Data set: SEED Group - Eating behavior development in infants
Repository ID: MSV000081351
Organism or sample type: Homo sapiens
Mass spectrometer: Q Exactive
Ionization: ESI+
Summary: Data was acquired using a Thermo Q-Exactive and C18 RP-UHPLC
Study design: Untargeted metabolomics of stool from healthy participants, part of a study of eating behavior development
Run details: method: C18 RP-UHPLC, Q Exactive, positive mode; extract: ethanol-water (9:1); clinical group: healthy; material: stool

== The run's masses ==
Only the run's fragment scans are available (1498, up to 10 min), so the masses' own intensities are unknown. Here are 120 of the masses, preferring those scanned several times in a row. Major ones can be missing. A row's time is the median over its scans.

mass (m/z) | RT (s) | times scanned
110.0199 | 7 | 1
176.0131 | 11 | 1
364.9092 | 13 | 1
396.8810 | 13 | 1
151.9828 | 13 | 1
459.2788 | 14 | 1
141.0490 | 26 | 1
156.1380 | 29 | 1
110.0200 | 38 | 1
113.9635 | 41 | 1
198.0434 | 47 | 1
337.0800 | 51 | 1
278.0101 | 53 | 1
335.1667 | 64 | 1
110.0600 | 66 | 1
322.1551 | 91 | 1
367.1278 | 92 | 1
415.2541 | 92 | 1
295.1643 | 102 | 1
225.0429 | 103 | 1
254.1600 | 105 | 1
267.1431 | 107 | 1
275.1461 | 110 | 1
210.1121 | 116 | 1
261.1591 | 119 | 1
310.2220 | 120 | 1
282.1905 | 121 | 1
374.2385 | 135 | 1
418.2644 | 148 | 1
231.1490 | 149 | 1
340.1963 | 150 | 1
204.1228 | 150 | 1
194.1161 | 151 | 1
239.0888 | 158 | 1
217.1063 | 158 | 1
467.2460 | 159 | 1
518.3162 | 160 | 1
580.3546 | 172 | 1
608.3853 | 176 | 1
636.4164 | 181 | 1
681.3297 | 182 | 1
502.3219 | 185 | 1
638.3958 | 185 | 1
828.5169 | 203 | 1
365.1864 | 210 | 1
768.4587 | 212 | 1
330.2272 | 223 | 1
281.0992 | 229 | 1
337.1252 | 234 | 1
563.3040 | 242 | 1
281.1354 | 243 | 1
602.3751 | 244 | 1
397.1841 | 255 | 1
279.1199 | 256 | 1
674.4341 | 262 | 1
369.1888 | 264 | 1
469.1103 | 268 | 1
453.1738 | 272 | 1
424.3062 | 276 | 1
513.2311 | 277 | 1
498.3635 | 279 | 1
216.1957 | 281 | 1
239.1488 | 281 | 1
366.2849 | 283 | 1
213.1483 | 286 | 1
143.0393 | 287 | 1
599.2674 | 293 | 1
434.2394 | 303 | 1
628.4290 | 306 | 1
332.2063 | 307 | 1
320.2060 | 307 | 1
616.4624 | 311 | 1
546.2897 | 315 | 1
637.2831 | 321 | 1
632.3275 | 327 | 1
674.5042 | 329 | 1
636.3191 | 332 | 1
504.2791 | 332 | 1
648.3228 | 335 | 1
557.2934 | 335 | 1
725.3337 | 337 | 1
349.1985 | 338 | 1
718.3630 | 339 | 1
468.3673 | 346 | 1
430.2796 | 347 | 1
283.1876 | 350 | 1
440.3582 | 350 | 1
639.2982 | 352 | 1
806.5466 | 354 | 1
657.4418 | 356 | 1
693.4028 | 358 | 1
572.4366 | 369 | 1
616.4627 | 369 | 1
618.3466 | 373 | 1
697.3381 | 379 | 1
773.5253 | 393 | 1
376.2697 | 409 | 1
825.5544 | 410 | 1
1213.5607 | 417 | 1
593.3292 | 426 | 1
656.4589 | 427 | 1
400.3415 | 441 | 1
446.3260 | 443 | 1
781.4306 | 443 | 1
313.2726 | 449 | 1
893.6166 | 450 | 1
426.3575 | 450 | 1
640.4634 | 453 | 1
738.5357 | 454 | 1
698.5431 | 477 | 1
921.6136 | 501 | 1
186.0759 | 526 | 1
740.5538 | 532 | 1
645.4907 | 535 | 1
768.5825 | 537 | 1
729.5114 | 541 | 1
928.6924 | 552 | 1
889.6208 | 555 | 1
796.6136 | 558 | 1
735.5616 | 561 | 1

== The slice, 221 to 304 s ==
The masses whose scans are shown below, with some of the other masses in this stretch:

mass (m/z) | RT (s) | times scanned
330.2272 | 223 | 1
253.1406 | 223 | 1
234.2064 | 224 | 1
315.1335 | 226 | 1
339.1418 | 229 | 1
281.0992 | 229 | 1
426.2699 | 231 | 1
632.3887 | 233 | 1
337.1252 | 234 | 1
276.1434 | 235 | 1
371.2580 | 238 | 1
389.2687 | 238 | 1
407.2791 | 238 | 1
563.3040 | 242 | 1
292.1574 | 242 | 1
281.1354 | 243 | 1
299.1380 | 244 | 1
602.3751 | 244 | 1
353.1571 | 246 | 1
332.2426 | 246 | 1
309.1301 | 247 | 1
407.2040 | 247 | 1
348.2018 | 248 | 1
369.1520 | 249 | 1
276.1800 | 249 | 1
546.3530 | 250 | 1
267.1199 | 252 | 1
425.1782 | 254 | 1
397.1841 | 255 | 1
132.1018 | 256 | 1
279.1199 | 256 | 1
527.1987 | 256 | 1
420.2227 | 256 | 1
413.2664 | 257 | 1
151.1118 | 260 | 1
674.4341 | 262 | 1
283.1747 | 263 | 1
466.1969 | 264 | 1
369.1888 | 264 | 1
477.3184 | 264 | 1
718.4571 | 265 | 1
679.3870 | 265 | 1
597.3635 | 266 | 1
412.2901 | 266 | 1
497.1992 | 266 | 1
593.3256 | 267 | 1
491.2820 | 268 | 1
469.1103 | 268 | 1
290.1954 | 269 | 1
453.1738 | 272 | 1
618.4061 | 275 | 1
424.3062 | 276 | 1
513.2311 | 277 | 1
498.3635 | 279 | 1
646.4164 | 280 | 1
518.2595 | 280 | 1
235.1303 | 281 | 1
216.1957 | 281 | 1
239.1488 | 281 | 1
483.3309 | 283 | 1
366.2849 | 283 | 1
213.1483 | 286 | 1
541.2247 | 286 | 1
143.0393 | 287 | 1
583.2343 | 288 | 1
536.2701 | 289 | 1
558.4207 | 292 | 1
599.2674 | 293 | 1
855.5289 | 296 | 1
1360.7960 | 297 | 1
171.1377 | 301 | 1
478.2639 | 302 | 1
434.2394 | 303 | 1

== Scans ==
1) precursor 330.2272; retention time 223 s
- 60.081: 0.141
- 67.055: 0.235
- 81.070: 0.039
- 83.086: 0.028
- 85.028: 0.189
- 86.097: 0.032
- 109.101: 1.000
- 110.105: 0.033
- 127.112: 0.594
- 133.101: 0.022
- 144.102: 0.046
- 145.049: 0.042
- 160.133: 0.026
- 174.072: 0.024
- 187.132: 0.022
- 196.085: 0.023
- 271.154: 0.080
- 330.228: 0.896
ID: Likely formula C17H31NO5 ([M+H]+, ion C17H32NO5+).
Assigned peaks:
- 60.081: C3H10N+
- 67.055: C5H7+
- 85.028: C4H5O2+
- 109.101: C8H13+
- 127.112: C8H15O+
- 144.102: C7H14NO2+
- 145.049: C6H9O4+
- 271.154: C14H23O5+ loss of C3H9N
- 330.228: C17H32NO5+ (precursor)

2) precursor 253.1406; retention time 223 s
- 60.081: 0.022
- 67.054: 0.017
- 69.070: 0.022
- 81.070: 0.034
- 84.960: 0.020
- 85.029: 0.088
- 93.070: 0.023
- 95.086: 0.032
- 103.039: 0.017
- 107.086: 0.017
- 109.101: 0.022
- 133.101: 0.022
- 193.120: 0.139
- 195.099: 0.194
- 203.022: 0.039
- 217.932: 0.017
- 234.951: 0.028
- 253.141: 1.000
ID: Likely formula C12H22O4 ([M+Na]+, ion C12H22NaO4+).
Assigned peaks:
- 67.054: C5H7+
- 69.070: C5H9+
- 81.070: C6H9+
- 85.029: C4H5O2+
- 93.070: C7H9+
- 95.086: C7H11+
- 103.039: C4H7O3+
- 107.086: C8H11+
- 109.101: C8H13+
- 193.120: C10H18NaO2+ loss of C2H4O2
- 195.099: C9H16NaO3+ loss of C3H6O
- 253.141: C12H22NaO4+ (precursor)

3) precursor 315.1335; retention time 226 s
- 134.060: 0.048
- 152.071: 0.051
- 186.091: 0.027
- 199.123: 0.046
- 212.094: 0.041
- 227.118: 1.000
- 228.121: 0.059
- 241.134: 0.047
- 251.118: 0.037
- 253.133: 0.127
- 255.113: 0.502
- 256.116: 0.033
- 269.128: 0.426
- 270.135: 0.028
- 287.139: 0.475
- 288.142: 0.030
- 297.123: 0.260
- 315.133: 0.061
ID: Likely formula C17H18N2O4 ([M+H]+, ion C17H19N2O4+).
Ranked candidates for C17H18N2O4 [M+H]+:
- C=CC1=C(C)C(=O)NC1=Cc1[nH]c(C=O)c(CCC(=O)O)c1C 18%
- C=CC1=C(C)C(=Cc2[nH]c(C=O)c(CCC(=O)O)c2C)NC1=O 6%
- something else 76%
Assigned peaks:
- 134.060: C8H8NO+
- 152.071: C8H10NO2+
- 199.123: C13H15N2+
- 227.118: C14H15N2O+ loss of C3H4O3
- 241.134: C15H17N2O+ loss of C2H2O3
- 253.133: C16H17N2O+ loss of CH2O3
- 255.113: C15H15N2O2+ loss of C2H4O2
- 269.128: C16H17N2O2+ loss of CH2O2
- 287.139: C16H19N2O3+ loss of CO
- 297.123: C17H17N2O3+ loss of H2O
- 315.133: C17H19N2O4+ (precursor)

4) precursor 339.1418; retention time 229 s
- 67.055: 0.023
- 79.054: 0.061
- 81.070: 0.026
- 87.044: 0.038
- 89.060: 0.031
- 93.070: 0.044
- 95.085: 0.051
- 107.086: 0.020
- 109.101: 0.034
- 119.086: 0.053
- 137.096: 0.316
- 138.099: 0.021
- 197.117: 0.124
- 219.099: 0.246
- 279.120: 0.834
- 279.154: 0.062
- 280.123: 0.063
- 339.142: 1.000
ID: Likely formula C15H24O7 ([M+Na]+, ion C15H24NaO7+).
Ranked candidates for C15H24O7 [M+Na]+:
- CC(=O)OCC(OC(C)=O)C1(C)CCC(C(C)OC(C)=O)O1 9%
- CC(=O)OC(C)C1OC(OC(C)=O)C(OC(C)=O)C(C)C1C 8%
- CC(=O)OCC1CC(C)C(OC(C)=O)C(OC(C)=O)C(C)O1 7%
- CCC1OC(COC(C)=O)C(OC(C)=O)C(C)C1OC(C)=O 4%
- something else 72%
Assigned peaks:
- 79.054: C6H7+
- 87.044: C4H7O2+
- 93.070: C7H9+
- 95.085: C7H11+
- 109.101: C8H13+
- 119.086: C9H11+
- 137.096: C9H13O+
- 197.117: C11H17O3+
- 219.099: C11H16NaO3+
- 279.120: C13H20NaO5+ loss of C2H4O2
- 339.142: C15H24NaO7+ (precursor)

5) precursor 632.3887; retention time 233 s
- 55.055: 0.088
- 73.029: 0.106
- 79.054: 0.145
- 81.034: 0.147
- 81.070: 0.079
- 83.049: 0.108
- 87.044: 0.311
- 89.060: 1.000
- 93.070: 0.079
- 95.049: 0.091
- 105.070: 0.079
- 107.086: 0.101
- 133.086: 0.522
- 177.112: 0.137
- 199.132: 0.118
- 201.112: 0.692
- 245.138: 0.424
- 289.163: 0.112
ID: Likely formula C28H54O14 ([M+NH4]+, ion C28H58NO14+).
Ranked candidates for C28H54O14 [M+NH4]+:
- O=C(CCCCCCC(=O)OCCOCCOCCOCCOCCO)OCCOCCOCCOCCOCCO (in silico) 13%
- O=C(O)CCCCCCC(=O)OCCOCCOCCOCCOCCOCCOCCOCCOCCOCCO (in silico) 6%
- something else 81%
Assigned peaks:
- 55.055: C4H7+
- 73.029: C3H5O2+
- 79.054: C6H7+
- 81.034: C5H5O+
- 81.070: C6H9+
- 83.049: C5H7O+
- 87.044: C4H7O2+
- 89.060: C4H9O2+
- 93.070: C7H9+
- 95.049: C6H7O+
- 105.070: C8H9+
- 107.086: C8H11+
- 177.112: C8H17O4+
- 199.132: C11H19O3+
- 201.112: C10H17O4+
- 245.138: C12H21O5+
- 289.163: C14H25O6+

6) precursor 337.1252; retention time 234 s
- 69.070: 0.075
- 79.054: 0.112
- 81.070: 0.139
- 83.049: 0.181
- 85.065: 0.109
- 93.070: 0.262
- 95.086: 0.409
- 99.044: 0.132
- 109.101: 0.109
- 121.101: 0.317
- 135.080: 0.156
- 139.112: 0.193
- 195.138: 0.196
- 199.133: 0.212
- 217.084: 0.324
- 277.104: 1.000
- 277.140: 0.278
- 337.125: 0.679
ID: Likely formula C15H22O7 ([M+Na]+, ion C15H22NaO7+).
Assigned peaks:
- 69.070: C5H9+
- 79.054: C6H7+
- 81.070: C6H9+
- 83.049: C5H7O+
- 85.065: C5H9O+
- 93.070: C7H9+
- 95.086: C7H11+
- 99.044: C5H7O2+
- 109.101: C8H13+
- 121.101: C9H13+
- 135.080: C9H11O+
- 139.112: C9H15O+
- 195.138: C12H19O2+
- 199.133: C11H19O3+
- 217.084: C11H14NaO3+
- 277.104: C13H18NaO5+ loss of C2H4O2
- 337.125: C15H22NaO7+ (precursor)

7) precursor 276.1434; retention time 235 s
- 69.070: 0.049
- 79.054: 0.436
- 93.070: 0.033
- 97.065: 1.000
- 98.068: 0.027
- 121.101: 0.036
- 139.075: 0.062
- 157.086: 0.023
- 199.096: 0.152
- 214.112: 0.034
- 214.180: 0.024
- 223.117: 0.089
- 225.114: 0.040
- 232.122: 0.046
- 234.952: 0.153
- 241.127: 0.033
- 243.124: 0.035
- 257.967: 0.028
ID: Likely formula C12H18O6 ([M+NH4]+, ion C12H22NO6+). Likely class: Carboxylic acids and derivatives.
Ranked candidates for C12H18O6 [M+NH4]+:
- (3,4-diacetyloxycyclohexyl) acetate, CC(=O)OC1CCC(OC(C)=O)C(OC(C)=O)C1 6%
- (2,3-diacetyloxycyclohexyl) acetate, CC(=O)OC1CCCC(OC(C)=O)C1OC(C)=O 5%
- [(2R,3S)-2,3-diacetyloxyhex-5-enyl] acetate, C=CCC(OC(C)=O)C(COC(C)=O)OC(C)=O 4%
- 2,2-bis(acetyloxymethyl)but-3-enyl acetate, C=CC(COC(C)=O)(COC(C)=O)COC(C)=O 3%
- 2,3-bis(acetyloxymethyl)but-3-enyl acetate, C=C(COC(C)=O)C(COC(C)=O)COC(C)=O 3%
- something else 79%
Assigned peaks:
- 69.070: C5H9+
- 79.054: C6H7+
- 97.065: C6H9O+
- 139.075: C8H11O2+
- 199.096: C10H15O4+ loss of C2H7NO2
- 223.117: C9H19O6+ loss of C3H3N

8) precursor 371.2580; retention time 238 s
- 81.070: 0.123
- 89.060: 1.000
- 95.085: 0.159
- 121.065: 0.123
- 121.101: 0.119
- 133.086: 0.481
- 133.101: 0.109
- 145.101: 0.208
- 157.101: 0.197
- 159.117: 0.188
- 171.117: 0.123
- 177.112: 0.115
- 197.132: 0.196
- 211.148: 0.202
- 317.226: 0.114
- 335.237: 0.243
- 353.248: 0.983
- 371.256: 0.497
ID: Ion formula C24H35O3+; adduct and structure open.
Assigned peaks:
- 81.070: C6H9+
- 95.085: C7H11+
- 121.065: C8H9O+
- 121.101: C9H13+
- 145.101: C11H13+
- 157.101: C12H13+
- 159.117: C12H15+
- 171.117: C13H15+
- 197.132: C15H17+
- 211.148: C16H19+
- 317.226: C24H29+ loss of 3 H2O
- 335.237: C24H31O+ loss of 2 H2O
- 353.248: C24H33O2+ loss of H2O
- 371.256: C24H35O3+ (precursor)

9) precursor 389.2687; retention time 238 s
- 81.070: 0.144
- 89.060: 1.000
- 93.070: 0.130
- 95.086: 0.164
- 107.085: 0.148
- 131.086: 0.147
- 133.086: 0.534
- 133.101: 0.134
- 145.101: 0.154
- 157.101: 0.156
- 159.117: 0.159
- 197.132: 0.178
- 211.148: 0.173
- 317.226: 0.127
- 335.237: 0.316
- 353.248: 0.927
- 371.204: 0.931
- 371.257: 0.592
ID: Ion formula C24H37O4+; adduct and structure open.
Assigned peaks:
- 81.070: C6H9+
- 93.070: C7H9+
- 95.086: C7H11+
- 107.085: C8H11+
- 131.086: C10H11+
- 145.101: C11H13+
- 157.101: C12H13+
- 159.117: C12H15+
- 197.132: C15H17+
- 211.148: C16H19+
- 317.226: C24H29+
- 335.237: C24H31O+ loss of 3 H2O
- 353.248: C24H33O2+ loss of 2 H2O
- 371.257: C24H35O3+ loss of H2O

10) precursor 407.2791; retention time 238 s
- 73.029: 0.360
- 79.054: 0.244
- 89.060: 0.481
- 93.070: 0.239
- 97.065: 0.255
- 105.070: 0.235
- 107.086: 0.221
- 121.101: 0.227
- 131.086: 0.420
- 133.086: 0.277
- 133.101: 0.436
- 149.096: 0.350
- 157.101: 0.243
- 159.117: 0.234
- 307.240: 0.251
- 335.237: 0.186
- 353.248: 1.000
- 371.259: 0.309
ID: Ion formula C24H39O5+; adduct and structure open.
Assigned peaks:
- 73.029: C3H5O2+
- 79.054: C6H7+
- 93.070: C7H9+
- 97.065: C6H9O+
- 105.070: C8H9+
- 107.086: C8H11+
- 121.101: C9H13+
- 131.086: C10H11+
- 149.096: C10H13O+
- 157.101: C12H13+
- 159.117: C12H15+
- 335.237: C24H31O+
- 353.248: C24H33O2+ loss of 3 H2O
- 371.259: C24H35O3+ loss of 2 H2O

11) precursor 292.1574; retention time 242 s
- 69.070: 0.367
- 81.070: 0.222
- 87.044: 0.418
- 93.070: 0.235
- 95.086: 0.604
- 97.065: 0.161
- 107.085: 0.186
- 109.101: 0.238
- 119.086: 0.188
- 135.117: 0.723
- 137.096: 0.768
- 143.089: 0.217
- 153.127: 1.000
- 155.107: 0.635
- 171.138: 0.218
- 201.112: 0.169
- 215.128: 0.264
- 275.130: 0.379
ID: Likely formula C13H22O4S ([M+NH4]+, ion C13H26NO4S+).
Assigned peaks:
- 69.070: C5H9+
- 81.070: C6H9+
- 87.044: C4H7O2+
- 93.070: C7H9+
- 95.086: C7H11+
- 97.065: C6H9O+
- 107.085: C8H11+
- 109.101: C8H13+
- 119.086: C9H11+
- 135.117: C10H15+
- 137.096: C9H13O+
- 143.089: C8H15S+
- 153.127: C10H17O+
- 155.107: C9H15O2+
- 171.138: C10H19O2+
- 201.112: C10H17O4+ loss of C3H9NS
- 215.128: C11H19O4+ loss of C2H7NS
- 275.130: C13H23O4S+ loss of NH3

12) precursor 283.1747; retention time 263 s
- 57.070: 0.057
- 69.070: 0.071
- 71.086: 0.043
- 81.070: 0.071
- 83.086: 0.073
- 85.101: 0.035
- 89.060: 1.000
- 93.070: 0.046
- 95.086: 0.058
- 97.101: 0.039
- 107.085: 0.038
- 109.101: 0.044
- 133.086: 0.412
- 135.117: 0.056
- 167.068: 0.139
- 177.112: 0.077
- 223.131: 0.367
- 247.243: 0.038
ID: Likely Hexaethylene glycol, OCCOCCOCCOCCOCCOCCO (C12H26O7, [M+H]+).
Ranked candidates for C12H26O7 [M+H]+:
- Hexaethylene glycol, OCCOCCOCCOCCOCCOCCO 78%
- something else 22%
Assigned peaks:
- 57.070: C4H9+
- 69.070: C5H9+
- 71.086: C5H11+
- 81.070: C6H9+
- 83.086: C6H11+
- 89.060: C4H9O2+
- 93.070: C7H9+
- 95.086: C7H11+
- 109.101: C8H13+
- 135.117: C10H15+
- 177.112: C8H17O4+

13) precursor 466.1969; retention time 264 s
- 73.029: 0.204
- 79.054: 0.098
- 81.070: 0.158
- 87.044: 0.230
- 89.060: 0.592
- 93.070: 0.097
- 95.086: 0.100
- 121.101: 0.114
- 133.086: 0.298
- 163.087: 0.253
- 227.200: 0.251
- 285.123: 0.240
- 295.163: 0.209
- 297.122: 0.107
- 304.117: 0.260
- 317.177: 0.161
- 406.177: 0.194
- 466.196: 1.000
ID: Best ion formula, uncertain: C25H28N3O6+. This scan alone may not settle the call.
Assigned peaks:
- 73.029: C3H5O2+
- 79.054: C6H7+
- 81.070: C6H9+
- 87.044: C4H7O2+
- 93.070: C7H9+
- 95.086: C7H11+
- 121.101: C9H13+
- 163.087: C9H11N2O+
- 285.123: C16H17N2O3+
- 297.122: C17H17N2O3+
- 304.117: C16H18NO5+
- 317.177: C22H23NO+•
- 406.177: C23H24N3O4+ loss of C2H4O2
- 466.196: C25H28N3O6+ (precursor)

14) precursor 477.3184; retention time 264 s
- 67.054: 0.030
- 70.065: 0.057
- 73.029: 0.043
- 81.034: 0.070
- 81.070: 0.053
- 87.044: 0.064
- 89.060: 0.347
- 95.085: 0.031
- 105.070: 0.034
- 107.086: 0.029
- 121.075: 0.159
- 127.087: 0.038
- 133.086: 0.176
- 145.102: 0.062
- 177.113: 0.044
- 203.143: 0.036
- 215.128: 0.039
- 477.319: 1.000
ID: Small ions: 145.102 C11H13+, 127.087 C6H11N2O+, 121.075 C7H9N2+, 107.086 C8H11+, 105.070 C8H9+, 95.085 C7H11+, 89.060 C4H9O2+, 87.044 C4H7O2+, 81.070 C6H9+, 81.034 C5H5O+, 73.029 C3H5O2+, 70.065 C4H8N+, 67.054 C5H7+. No confident formula. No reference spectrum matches.

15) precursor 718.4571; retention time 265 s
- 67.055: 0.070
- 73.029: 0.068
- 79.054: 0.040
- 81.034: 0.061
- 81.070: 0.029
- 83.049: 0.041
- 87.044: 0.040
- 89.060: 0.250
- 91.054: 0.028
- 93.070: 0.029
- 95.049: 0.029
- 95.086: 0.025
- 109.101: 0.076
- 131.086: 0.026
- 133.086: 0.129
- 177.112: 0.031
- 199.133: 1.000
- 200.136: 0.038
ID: Likely formula C33H64O15 ([M+NH4]+, ion C33H68NO15+).
Assigned peaks:
- 67.055: C5H7+
- 73.029: C3H5O2+
- 79.054: C6H7+
- 81.034: C5H5O+
- 83.049: C5H7O+
- 87.044: C4H7O2+
- 89.060: C4H9O2+
- 109.101: C8H13+
- 199.133: C11H19O3+

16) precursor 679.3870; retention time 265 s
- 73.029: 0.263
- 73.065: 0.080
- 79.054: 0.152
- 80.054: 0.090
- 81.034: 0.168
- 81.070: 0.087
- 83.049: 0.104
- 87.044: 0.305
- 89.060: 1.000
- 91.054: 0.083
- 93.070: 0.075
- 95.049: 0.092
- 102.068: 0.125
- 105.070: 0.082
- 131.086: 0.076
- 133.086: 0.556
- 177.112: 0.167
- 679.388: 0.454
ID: Best ion formula, uncertain: C31H60NaO14+. Another ion of the same compound would help confirm this.
Assigned peaks:
- 73.029: C3H5O2+
- 73.065: C4H9O+
- 79.054: C6H7+
- 81.034: C5H5O+
- 81.070: C6H9+
- 83.049: C5H7O+
- 87.044: C4H7O2+
- 89.060: C4H9O2+
- 91.054: C7H7+
- 93.070: C7H9+
- 95.049: C6H7O+
- 105.070: C8H9+
- 131.086: C10H11+
- 177.112: C8H17O4+
- 679.388: C31H60NaO14+ (precursor)

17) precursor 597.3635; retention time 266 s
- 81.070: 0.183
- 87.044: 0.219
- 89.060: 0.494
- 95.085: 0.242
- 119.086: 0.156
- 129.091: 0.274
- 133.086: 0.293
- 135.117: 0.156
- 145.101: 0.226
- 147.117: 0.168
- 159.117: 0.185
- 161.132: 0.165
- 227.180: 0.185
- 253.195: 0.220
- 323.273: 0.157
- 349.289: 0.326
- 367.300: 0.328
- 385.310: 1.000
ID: Ion formula C32H53O10+; adduct and structure open. Likely class: Steroids and steroid derivatives.
Assigned peaks:
- 81.070: C6H9+
- 87.044: C4H7O2+
- 89.060: C4H9O2+
- 95.085: C7H11+
- 119.086: C9H11+
- 129.091: C7H13O2+
- 135.117: C10H15+
- 145.101: C11H13+
- 147.117: C11H15+
- 159.117: C12H15+
- 161.132: C12H17+
- 227.180: C17H23+
- 253.195: C19H25+
- 323.273: C24H35+
- 367.300: C26H39O+
- 385.310: C26H41O2+

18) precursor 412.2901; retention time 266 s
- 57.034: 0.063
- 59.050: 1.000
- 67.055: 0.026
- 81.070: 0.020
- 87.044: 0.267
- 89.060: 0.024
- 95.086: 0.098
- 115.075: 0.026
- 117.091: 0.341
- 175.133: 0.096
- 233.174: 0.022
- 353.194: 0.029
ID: Best ion formula, uncertain: C19H42NO8+.
Ranked candidates for C19H38O8 [M+NH4]+:
- CC(COC(C)COC(C)COC(C)COC(C)COC(C)CO)OC=O (in silico) 10%
- CC(O)COC(C)COC(C)COC(C)COC(C)COC(C)COC=O (in silico) 6%
- something else 84%
Assigned peaks:
- 57.034: C3H5O+
- 59.050: C3H7O+
- 87.044: C4H7O2+
- 95.086: C7H11+
- 117.091: C6H13O2+
- 175.133: C9H19O3+

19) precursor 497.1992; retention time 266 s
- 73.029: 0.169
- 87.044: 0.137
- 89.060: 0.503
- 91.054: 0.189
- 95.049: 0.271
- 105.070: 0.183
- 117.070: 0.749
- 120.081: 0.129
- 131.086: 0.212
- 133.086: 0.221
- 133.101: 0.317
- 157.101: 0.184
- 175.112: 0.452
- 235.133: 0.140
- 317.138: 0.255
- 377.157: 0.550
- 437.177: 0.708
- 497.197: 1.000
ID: Neutral losses: C6H12O6 to 317.138. Small ions: 157.101 C12H13+, 131.086 C10H11+, 120.081 C8H10N+, 117.070 C9H9+, 105.070 C8H9+, 95.049 C6H7O+, 91.054 C7H7+, 89.060 C4H9O2+, 87.044 C4H7O2+, 73.029 C3H5O2+. Ranked ion formulas (unconfirmed): C19H33N2O13+, score 0.23. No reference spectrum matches.

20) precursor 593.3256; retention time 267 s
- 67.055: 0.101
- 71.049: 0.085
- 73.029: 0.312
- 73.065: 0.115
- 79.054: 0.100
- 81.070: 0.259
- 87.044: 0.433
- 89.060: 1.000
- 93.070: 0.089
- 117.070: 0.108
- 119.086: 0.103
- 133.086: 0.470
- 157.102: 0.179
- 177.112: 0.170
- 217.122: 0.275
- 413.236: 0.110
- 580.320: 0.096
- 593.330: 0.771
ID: Likely formula C30H50O10 ([M+Na]+, ion C30H50NaO10+). Another ion of the same compound would help confirm this.
Assigned peaks:
- 67.055: C5H7+
- 71.049: C4H7O+
- 73.029: C3H5O2+
- 73.065: C4H9O+
- 79.054: C6H7+
- 81.070: C6H9+
- 87.044: C4H7O2+
- 89.060: C4H9O2+
- 93.070: C7H9+
- 117.070: C9H9+
- 119.086: C9H11+
- 157.102: C12H13+
- 177.112: C8H17O4+
- 217.122: C14H17O2+
- 593.330: C30H50NaO10+ (precursor)

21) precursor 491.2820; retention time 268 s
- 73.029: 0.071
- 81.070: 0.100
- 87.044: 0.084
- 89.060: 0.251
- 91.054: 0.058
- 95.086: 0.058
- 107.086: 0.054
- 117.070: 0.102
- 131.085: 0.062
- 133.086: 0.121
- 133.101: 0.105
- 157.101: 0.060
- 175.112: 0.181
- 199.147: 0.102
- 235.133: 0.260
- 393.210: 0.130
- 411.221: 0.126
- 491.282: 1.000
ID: Likely formula C22H44O10 ([M+Na]+, ion C22H44NaO10+). Another ion of the same compound would help confirm this.
Assigned peaks:
- 73.029: C3H5O2+
- 81.070: C6H9+
- 87.044: C4H7O2+
- 89.060: C4H9O2+
- 91.054: C7H7+
- 95.086: C7H11+
- 107.086: C8H11+
- 117.070: C9H9+
- 131.085: C10H11+
- 157.101: C12H13+
- 175.112: C12H15O+
- 199.147: C15H19+
- 235.133: C14H19O3+
- 393.210: C16H34NaO9+ loss of C6H10O
- 411.221: C18H35O10+ loss of C4H9Na
- 491.282: C22H44NaO10+ (precursor)

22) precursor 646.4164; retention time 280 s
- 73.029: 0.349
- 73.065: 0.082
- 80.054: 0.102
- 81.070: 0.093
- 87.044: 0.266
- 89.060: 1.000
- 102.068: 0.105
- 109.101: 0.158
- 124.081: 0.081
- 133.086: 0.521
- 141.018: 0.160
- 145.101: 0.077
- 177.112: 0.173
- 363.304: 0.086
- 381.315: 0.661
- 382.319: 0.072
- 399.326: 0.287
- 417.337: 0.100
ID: Likely formula C33H56O11 ([M+NH4]+, ion C33H60NO11+). Likely class: Steroids and steroid derivatives.
Assigned peaks:
- 73.029: C3H5O2+
- 73.065: C4H9O+
- 81.070: C6H9+
- 87.044: C4H7O2+
- 89.060: C4H9O2+
- 109.101: C8H13+
- 141.018: C6H5O4+
- 145.101: C11H13+
- 177.112: C8H17O4+
- 417.337: C27H45O3+

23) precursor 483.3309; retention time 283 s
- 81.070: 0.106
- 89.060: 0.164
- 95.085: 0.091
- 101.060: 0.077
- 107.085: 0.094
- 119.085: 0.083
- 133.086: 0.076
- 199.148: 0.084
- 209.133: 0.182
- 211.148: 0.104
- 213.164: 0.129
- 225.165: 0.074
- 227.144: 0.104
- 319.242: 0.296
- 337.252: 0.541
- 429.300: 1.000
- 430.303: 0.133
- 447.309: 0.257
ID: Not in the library, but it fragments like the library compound (CC(CCC(=O)OCCCO)C1CCC2C3C(O)CC4CC(O)CCC4(C)C3CC(O)C12C) offset by +15.9949 = +O. Ion C27H47O7+, neutral C27H46O7. Reads as an extra oxygen (hydroxylated or oxidized form). The formula is firmer than the structure.
Assigned peaks:
- 81.070: C6H9+
- 101.060: C5H9O2+
- 107.085: C8H11+
- 119.085: C9H11+
- 199.148: C15H19+
- 209.133: C16H17+
- 211.148: C16H19+
- 213.164: C16H21+
- 225.165: C17H21+
- 227.144: C16H19O+
- 319.242: C24H31+
- 337.252: C24H33O+
- 429.300: C27H41O4+ loss of 3 H2O
- 447.309: C27H43O5+ loss of 2 H2O

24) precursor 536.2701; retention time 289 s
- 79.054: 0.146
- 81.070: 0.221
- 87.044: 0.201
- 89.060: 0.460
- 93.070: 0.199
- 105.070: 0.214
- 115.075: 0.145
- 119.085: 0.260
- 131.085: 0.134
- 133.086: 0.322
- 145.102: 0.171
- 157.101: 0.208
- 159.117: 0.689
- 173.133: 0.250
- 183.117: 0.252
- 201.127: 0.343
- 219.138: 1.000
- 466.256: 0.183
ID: Likely formula C24H38O12 ([M+NH4]+, ion C24H42NO12+).
Assigned peaks:
- 79.054: C6H7+
- 81.070: C6H9+
- 87.044: C4H7O2+
- 89.060: C4H9O2+
- 93.070: C7H9+
- 105.070: C8H9+
- 115.075: C6H11O2+
- 119.085: C9H11+
- 131.085: C10H11+
- 145.102: C11H13+
- 157.101: C12H13+
- 159.117: C12H15+
- 173.133: C13H17+
- 183.117: C14H15+
- 201.127: C14H17O+
- 219.138: C14H19O2+

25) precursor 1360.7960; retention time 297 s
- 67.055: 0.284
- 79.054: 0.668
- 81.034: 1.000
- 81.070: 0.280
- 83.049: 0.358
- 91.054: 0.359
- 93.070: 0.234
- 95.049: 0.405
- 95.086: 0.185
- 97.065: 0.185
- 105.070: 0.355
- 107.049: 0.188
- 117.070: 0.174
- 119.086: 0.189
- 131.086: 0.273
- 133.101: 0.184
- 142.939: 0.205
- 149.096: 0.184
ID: Small ions: 149.096 C10H13O+, 131.086 C10H11+, 119.086 C9H11+, 117.070 C9H9+, 105.070 C8H9+, 97.065 C6H9O+, 95.086 C7H11+, 95.049 C6H7O+, 93.070 C7H9+, 91.054 C7H7+, 83.049 C5H7O+, 81.070 C6H9+, 81.034 C5H5O+, 79.054 C6H7+, 67.055 C5H7+. No confident formula. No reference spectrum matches.

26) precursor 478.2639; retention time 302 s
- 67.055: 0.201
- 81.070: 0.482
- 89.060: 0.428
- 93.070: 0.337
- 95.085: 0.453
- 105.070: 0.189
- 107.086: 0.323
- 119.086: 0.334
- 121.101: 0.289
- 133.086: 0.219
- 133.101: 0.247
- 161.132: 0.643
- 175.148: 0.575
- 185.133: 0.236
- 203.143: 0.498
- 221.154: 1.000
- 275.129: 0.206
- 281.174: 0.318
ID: Likely formula C22H36O10 ([M+NH4]+, ion C22H40NO10+).
Assigned peaks:
- 67.055: C5H7+
- 81.070: C6H9+
- 89.060: C4H9O2+
- 93.070: C7H9+
- 95.085: C7H11+
- 105.070: C8H9+
- 107.086: C8H11+
- 119.086: C9H11+
- 121.101: C9H13+
- 161.132: C12H17+
- 175.148: C13H19+
- 185.133: C14H17+
- 203.143: C14H19O+
- 221.154: C14H21O2+
- 281.174: C16H25O4+

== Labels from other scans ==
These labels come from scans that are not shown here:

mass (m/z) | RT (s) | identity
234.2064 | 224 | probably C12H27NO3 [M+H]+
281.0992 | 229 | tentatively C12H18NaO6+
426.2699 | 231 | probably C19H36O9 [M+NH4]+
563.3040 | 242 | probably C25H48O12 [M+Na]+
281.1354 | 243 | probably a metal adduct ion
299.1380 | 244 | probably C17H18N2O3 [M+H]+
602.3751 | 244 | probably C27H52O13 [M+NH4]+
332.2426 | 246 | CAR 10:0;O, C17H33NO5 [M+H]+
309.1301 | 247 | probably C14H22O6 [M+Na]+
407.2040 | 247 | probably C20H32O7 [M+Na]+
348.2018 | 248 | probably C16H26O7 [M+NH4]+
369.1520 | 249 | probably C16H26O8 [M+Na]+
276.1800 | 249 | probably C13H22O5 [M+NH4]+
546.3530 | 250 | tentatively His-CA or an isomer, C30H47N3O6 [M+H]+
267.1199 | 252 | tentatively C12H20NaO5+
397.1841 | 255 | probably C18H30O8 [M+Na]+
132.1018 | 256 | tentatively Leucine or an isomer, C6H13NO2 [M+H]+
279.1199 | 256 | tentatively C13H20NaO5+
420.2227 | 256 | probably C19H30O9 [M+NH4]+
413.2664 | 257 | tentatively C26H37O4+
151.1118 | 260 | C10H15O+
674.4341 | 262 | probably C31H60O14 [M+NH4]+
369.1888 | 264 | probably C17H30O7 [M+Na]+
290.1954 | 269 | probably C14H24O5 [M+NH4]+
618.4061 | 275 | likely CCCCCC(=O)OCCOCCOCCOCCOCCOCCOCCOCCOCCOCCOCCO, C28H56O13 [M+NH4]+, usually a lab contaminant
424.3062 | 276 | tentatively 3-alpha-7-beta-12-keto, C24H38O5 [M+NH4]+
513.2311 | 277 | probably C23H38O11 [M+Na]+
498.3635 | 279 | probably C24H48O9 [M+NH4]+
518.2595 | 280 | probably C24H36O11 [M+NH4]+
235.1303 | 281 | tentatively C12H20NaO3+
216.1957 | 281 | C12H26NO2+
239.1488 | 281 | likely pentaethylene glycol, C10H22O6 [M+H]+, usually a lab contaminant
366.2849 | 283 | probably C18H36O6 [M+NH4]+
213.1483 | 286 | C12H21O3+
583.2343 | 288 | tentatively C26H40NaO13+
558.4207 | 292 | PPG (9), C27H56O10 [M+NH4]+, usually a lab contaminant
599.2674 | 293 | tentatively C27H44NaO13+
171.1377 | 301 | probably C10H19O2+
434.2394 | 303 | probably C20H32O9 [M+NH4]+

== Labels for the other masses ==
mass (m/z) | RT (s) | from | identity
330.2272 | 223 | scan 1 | probably C17H31NO5 [M+H]+
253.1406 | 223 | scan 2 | probably C12H22O4 [M+Na]+
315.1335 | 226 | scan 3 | probably C17H18N2O4 [M+H]+
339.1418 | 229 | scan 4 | probably C15H24O7 [M+Na]+
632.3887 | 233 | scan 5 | probably C28H54O14 [M+NH4]+
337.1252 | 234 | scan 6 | probably C15H22O7 [M+Na]+
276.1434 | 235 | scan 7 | probably C12H18O6 [M+NH4]+
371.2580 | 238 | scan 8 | C24H35O3+
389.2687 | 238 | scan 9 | C24H37O4+
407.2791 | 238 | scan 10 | C24H39O5+
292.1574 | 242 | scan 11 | probably C13H22O4S [M+NH4]+
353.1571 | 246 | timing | probably [M+Na]+ of the molecule that gives 348.2018 (C16H26O7)
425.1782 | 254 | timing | probably [M+Na]+ of the molecule that gives 420.2227 (C19H30O9)
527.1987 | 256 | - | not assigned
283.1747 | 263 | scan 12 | likely Hexaethylene glycol, C12H26O7 [M+H]+, usually a lab contaminant
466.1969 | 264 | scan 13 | tentatively C25H28N3O6+
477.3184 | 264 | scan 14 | not assigned
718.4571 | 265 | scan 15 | probably C33H64O15 [M+NH4]+
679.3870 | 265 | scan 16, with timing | probably [M+Na]+ of the molecule that gives 674.4341 (C31H60O14)
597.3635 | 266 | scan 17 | C32H53O10+
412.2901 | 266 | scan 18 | tentatively C19H42NO8+
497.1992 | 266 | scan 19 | not assigned
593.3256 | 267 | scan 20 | probably C30H50O10 [M+Na]+
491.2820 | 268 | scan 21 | probably C22H44O10 [M+Na]+
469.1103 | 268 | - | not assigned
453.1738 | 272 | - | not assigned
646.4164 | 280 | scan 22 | probably C33H56O11 [M+NH4]+
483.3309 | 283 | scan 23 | C27H47O7+
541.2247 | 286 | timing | probably [M+Na]+ of the molecule that gives 536.2701 (C24H38O12)
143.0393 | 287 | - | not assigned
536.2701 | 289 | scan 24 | probably C24H38O12 [M+NH4]+
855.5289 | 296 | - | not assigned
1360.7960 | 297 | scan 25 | not assigned
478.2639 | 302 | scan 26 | probably C22H36O10 [M+NH4]+

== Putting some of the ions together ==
- At 248 s, 2 masses probably come from one molecule, C16H26O7: 348.2018 [M+NH4]+ and 353.1571 [M+Na]+.
- At 256 s, 2 masses probably come from one molecule, C19H30O9: 420.2227 [M+NH4]+ and 425.1782 [M+Na]+.
- At 262 s, 2 masses probably come from one molecule, C31H60O14: 674.4341 [M+NH4]+ and 679.3870 [M+Na]+.
- At 289 s, 2 masses probably come from one molecule, C24H38O12: 536.2701 [M+NH4]+ and 541.2247 [M+Na]+.